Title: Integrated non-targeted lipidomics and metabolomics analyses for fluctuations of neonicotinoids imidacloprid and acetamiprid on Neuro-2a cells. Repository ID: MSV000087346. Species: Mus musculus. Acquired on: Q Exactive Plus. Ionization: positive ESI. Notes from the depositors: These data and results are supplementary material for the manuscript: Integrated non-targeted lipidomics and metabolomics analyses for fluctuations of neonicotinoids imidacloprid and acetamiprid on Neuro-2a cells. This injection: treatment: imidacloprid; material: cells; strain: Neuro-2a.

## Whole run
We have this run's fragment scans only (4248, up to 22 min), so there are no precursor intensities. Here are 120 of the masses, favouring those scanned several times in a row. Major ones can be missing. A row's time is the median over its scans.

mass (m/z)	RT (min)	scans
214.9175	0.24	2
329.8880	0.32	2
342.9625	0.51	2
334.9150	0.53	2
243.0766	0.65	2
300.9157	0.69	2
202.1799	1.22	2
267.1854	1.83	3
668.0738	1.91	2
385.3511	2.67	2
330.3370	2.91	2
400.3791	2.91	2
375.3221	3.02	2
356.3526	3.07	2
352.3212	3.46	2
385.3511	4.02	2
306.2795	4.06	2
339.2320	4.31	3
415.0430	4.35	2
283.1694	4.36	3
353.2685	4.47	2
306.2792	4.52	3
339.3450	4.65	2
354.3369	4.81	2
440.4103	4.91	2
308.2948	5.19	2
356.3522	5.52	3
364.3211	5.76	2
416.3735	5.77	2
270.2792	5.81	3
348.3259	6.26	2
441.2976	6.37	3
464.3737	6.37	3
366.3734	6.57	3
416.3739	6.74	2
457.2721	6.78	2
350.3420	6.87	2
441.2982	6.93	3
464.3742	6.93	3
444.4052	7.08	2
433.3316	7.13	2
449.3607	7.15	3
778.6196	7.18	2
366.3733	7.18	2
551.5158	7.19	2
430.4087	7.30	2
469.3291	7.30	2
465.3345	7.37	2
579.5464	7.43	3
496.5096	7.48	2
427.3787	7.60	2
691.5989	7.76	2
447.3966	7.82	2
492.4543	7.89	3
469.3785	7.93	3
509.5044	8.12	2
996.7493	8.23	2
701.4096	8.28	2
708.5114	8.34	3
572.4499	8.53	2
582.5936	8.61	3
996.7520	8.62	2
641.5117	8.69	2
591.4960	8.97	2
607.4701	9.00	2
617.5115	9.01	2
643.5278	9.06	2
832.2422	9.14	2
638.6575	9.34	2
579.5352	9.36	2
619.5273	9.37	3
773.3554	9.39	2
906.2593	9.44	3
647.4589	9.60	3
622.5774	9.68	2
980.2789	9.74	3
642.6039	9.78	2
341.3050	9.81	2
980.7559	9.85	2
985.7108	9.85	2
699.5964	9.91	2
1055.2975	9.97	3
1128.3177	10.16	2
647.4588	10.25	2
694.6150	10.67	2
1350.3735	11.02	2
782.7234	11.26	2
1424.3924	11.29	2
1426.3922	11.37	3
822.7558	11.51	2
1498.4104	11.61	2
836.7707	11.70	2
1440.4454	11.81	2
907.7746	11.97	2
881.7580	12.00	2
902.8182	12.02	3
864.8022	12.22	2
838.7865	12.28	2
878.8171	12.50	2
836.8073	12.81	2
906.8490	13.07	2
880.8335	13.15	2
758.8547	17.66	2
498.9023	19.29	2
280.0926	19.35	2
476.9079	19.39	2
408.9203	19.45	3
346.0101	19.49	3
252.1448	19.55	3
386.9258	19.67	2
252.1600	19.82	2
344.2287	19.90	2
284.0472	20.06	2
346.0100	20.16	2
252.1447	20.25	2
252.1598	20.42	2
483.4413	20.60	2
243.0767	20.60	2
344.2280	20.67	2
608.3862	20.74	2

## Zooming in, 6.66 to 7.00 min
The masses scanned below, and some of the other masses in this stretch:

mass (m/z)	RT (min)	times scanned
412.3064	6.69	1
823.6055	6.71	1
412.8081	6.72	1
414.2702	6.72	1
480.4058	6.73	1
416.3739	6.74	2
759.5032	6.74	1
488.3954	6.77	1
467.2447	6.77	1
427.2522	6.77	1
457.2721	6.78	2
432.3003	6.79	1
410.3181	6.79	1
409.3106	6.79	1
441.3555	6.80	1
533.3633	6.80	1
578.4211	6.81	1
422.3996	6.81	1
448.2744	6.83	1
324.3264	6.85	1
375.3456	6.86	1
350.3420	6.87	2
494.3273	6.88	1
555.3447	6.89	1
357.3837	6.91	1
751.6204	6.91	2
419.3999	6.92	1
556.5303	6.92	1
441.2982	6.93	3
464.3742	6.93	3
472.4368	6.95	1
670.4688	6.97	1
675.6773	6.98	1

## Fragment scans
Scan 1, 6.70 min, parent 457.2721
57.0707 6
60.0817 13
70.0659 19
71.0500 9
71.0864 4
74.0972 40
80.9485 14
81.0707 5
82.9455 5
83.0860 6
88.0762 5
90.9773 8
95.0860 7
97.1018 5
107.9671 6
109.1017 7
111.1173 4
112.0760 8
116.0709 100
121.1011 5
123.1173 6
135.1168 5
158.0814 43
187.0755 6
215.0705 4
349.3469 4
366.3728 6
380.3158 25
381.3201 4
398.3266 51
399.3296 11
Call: Low-mass fragments fit 116.0709 C5H10NO2+, 112.0760 C6H10NO+, 109.1017 C8H13+, 97.1018 C7H13+, 95.0860 C7H11+, 83.0860 C6H11+, 81.0707 C6H9+, 74.0972 C4H12N+, 71.0500 C4H7O+, 70.0659 C4H8N+, 60.0817 C3H10N+, 57.0707 C4H9+. No confident formula. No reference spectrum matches.

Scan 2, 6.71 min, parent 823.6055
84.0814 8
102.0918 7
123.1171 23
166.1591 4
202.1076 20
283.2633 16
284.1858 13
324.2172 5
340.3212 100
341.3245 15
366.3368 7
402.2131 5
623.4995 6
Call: Low-mass fragments fit 102.0918 C5H12NO+, 84.0814 C5H10N+. No confident formula. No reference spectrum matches.

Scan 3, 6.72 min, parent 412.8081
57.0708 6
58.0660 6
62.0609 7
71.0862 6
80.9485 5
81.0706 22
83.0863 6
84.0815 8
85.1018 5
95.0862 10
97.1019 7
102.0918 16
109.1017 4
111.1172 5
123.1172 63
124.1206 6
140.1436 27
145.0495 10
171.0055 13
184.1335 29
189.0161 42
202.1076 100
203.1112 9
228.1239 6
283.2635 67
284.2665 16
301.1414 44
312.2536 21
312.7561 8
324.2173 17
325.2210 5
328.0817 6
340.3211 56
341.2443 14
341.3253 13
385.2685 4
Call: Low-mass fragments fit 140.1436 C9H18N+, 102.0918 C5H12NO+, 97.1019 C7H13+, 95.0862 C7H11+, 85.1018 C6H13+, 84.0815 C5H10N+, 83.0863 C6H11+, 81.0706 C6H9+, 71.0862 C5H11+, 62.0609 C2H8NO+, 58.0660 C3H8N+, 57.0708 C4H9+. No confident formula. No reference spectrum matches.

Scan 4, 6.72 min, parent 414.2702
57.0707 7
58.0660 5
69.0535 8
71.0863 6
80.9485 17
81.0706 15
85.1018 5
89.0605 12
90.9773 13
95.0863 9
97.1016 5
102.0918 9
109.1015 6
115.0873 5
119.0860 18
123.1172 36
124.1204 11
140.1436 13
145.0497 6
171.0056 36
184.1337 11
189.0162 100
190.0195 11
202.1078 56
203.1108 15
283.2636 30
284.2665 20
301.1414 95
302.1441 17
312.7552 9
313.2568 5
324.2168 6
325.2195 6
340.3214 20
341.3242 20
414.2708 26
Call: Low-mass fragments fit 140.1436 C9H18N+, 119.0860 C9H11+, 109.1015 C8H13+, 102.0918 C5H12NO+, 97.1016 C7H13+, 95.0863 C7H11+, 89.0605 C4H9O2+, 81.0706 C6H9+, 71.0863 C5H11+, 58.0660 C3H8N+, 57.0707 C4H9+. No confident formula. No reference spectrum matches.

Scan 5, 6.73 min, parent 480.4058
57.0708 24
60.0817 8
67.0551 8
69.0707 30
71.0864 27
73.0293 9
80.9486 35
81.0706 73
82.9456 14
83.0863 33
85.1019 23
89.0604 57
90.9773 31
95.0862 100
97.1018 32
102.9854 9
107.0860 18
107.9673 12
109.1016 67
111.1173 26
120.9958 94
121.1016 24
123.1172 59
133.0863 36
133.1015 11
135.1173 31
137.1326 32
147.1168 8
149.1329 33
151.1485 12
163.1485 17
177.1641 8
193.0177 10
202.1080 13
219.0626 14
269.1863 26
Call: Low-mass fragments fit 163.1485 C12H19+, 151.1485 C11H19+, 149.1329 C11H17+, 147.1168 C11H15+, 137.1326 C10H17+, 135.1173 C10H15+, 133.1015 C10H13+, 121.1016 C9H13+, 111.1173 C8H15+, 109.1016 C8H13+, 107.0860 C8H11+, 97.1018 C7H13+, 95.0862 C7H11+, 89.0604 C4H9O2+, 85.1019 C6H13+, 83.0863 C6H11+, 81.0706 C6H9+, 73.0293 C3H5O2+, 71.0864 C5H11+, 69.0707 C5H9+, 67.0551 C5H7+, 60.0817 C3H10N+, 57.0708 C4H9+. No confident formula. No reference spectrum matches.

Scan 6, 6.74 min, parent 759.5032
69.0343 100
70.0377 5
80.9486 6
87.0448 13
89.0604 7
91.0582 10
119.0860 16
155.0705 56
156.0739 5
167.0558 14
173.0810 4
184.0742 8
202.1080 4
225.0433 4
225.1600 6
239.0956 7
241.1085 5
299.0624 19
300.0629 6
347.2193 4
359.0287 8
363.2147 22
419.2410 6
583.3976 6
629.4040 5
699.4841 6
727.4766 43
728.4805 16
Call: Low-mass fragments fit 119.0860 C9H11+, 89.0604 C4H9O2+, 87.0448 C4H7O2+, 69.0343 C4H5O+. No confident formula. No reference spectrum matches.

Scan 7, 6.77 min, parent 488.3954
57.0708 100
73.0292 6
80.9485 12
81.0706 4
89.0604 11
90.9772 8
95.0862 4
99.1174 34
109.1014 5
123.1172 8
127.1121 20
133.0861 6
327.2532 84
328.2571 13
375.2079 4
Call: Ion C27H54NO6+, likely [M+NH4]+ of C27H50O6; structure open.
Annotated peaks: 57.0708 = C4H9+; 73.0292 = C3H5O2+; 81.0706 = C6H9+; 95.0862 = C7H11+; 99.1174 = C7H15+; 109.1014 = C8H13+; 127.1121 = C8H15O+; 327.2532 = C19H35O4+

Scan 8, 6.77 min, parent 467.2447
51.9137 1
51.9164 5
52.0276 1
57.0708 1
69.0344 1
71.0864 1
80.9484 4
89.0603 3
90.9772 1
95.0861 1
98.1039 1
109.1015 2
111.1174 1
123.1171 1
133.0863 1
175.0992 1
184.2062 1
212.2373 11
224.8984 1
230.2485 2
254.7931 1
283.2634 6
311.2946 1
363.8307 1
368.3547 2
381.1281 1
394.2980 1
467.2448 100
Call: Low-mass fragments fit 111.1174 C8H15+, 109.1015 C8H13+, 95.0861 C7H11+, 89.0603 C4H9O2+, 71.0864 C5H11+, 69.0344 C4H5O+, 57.0708 C4H9+. No confident formula. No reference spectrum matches.

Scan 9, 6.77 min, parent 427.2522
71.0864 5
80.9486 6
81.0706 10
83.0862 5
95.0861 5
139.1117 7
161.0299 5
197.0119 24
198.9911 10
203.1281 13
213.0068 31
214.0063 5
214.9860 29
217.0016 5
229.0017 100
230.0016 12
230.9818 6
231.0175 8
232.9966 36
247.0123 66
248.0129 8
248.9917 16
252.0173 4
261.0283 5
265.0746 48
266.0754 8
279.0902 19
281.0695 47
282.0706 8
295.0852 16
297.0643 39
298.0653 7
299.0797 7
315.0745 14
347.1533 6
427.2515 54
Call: Low-mass fragments fit 83.0862 C6H11+, 81.0706 C6H9+. No confident formula. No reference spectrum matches.

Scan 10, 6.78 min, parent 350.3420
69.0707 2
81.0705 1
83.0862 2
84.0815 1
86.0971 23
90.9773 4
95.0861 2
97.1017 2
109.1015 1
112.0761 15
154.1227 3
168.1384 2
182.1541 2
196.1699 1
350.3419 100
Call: Probably FA 18:1 amide of piperidine, C23H43NO, as [M+H]+.
Annotated peaks: 69.0707 = C5H9+; 81.0705 = C6H9+; 83.0862 = C6H11+; 84.0815 = C5H10N+; 86.0971 = C5H12N+; 95.0861 = C7H11+; 97.1017 = C7H13+; 109.1015 = C8H13+; 112.0761 = C6H10NO+; 154.1227 = C9H16NO+; 168.1384 = C10H18NO+; 182.1541 = C11H20NO+; 196.1699 = C12H22NO+; 350.3419 = precursor

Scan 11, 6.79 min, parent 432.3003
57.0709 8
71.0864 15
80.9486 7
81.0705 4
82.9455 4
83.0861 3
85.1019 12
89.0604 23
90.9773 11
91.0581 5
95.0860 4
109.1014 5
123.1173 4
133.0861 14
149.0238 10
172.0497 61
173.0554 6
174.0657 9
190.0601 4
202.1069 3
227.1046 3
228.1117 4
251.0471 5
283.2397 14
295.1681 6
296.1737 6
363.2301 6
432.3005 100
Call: Low-mass fragments fit 109.1014 C8H13+, 95.0860 C7H11+, 89.0604 C4H9O2+, 85.1019 C6H13+, 83.0861 C6H11+, 81.0705 C6H9+, 71.0864 C5H11+, 57.0709 C4H9+. No confident formula. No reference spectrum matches.

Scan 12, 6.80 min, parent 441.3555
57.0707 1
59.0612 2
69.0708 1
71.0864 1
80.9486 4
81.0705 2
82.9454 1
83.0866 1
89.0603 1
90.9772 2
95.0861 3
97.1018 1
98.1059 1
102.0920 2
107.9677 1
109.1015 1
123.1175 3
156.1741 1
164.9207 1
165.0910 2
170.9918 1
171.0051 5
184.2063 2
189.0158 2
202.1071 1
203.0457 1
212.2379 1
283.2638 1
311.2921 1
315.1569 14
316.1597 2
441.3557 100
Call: Low-mass fragments fit 109.1015 C8H13+, 102.0920 C5H12NO+, 95.0861 C7H11+, 89.0603 C4H9O2+, 81.0705 C6H9+, 71.0864 C5H11+, 59.0612 C2H7N2+, 57.0707 C4H9+. No confident formula. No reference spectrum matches.

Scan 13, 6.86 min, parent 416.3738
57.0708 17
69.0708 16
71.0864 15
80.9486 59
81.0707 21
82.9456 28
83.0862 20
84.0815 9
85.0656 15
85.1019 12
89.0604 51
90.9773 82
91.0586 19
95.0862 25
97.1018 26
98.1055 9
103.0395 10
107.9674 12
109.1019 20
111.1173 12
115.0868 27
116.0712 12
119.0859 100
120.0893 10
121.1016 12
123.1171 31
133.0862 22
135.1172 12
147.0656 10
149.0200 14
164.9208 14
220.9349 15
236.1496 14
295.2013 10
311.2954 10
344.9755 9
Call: Ion formula probably C24H50NO4+.
Annotated peaks: 57.0708 = C4H9+; 69.0708 = C5H9+; 71.0864 = C5H11+; 81.0707 = C6H9+; 83.0862 = C6H11+; 84.0815 = C5H10N+; 85.0656 = C5H9O+; 85.1019 = C6H13+; 95.0862 = C7H11+; 97.1018 = C7H13+; 103.0395 = C4H7O3+; 109.1019 = C8H13+; 111.1173 = C8H15+; 116.0712 = C5H10NO2+; 119.0859 = C9H11+; 121.1016 = C9H13+; 135.1172 = C10H15+; 147.0656 = C6H11O4+; 311.2954 = C20H39O2+

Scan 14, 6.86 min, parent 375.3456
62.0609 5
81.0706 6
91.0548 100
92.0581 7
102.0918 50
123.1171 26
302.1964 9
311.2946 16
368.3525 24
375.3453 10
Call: Low-mass fragments fit 102.0918 C5H12NO+, 91.0548 C7H7+, 81.0706 C6H9+, 62.0609 C2H8NO+. No confident formula. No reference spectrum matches.

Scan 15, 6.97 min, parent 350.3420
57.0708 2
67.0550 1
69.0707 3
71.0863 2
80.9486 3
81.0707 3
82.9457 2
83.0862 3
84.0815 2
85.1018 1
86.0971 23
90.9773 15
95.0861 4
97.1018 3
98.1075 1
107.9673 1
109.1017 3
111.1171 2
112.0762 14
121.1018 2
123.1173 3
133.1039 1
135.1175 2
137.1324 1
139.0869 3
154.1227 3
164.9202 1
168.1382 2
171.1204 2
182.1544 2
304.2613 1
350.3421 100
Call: Probably FA 18:1 amide of piperidine, C23H43NO, as [M+H]+.
Annotated peaks: 57.0708 = C4H9+; 67.0550 = C5H7+; 69.0707 = C5H9+; 71.0863 = C5H11+; 81.0707 = C6H9+; 83.0862 = C6H11+; 84.0815 = C5H10N+; 85.1018 = C6H13+; 86.0971 = C5H12N+; 95.0861 = C7H11+; 97.1018 = C7H13+; 109.1017 = C8H13+; 111.1171 = C8H15+; 112.0762 = C6H10NO+; 121.1018 = C9H13+; 135.1175 = C10H15+; 137.1324 = C10H17+; 154.1227 = C9H16NO+; 168.1382 = C10H18NO+; 182.1544 = C11H20NO+; 350.3421 = precursor

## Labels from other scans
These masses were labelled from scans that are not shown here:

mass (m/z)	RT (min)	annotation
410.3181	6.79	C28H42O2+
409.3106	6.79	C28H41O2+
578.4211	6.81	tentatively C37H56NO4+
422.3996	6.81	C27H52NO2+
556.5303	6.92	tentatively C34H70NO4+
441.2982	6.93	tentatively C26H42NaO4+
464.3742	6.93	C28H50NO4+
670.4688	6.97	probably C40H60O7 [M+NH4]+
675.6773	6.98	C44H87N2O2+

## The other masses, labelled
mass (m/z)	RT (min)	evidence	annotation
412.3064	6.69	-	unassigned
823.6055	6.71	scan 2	unassigned
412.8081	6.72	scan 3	unassigned
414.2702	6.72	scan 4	unassigned
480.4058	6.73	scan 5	unassigned
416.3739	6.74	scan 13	tentatively C24H50NO4+
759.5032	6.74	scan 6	unassigned
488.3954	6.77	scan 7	probably C27H50O6 [M+NH4]+
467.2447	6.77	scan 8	unassigned
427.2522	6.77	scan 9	unassigned
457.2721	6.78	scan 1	unassigned
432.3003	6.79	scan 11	unassigned
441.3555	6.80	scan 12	unassigned
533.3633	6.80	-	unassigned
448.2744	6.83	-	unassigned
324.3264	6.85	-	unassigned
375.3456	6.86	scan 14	unassigned
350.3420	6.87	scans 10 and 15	likely FA 18:1 amide of piperidine, C23H43NO [M+H]+
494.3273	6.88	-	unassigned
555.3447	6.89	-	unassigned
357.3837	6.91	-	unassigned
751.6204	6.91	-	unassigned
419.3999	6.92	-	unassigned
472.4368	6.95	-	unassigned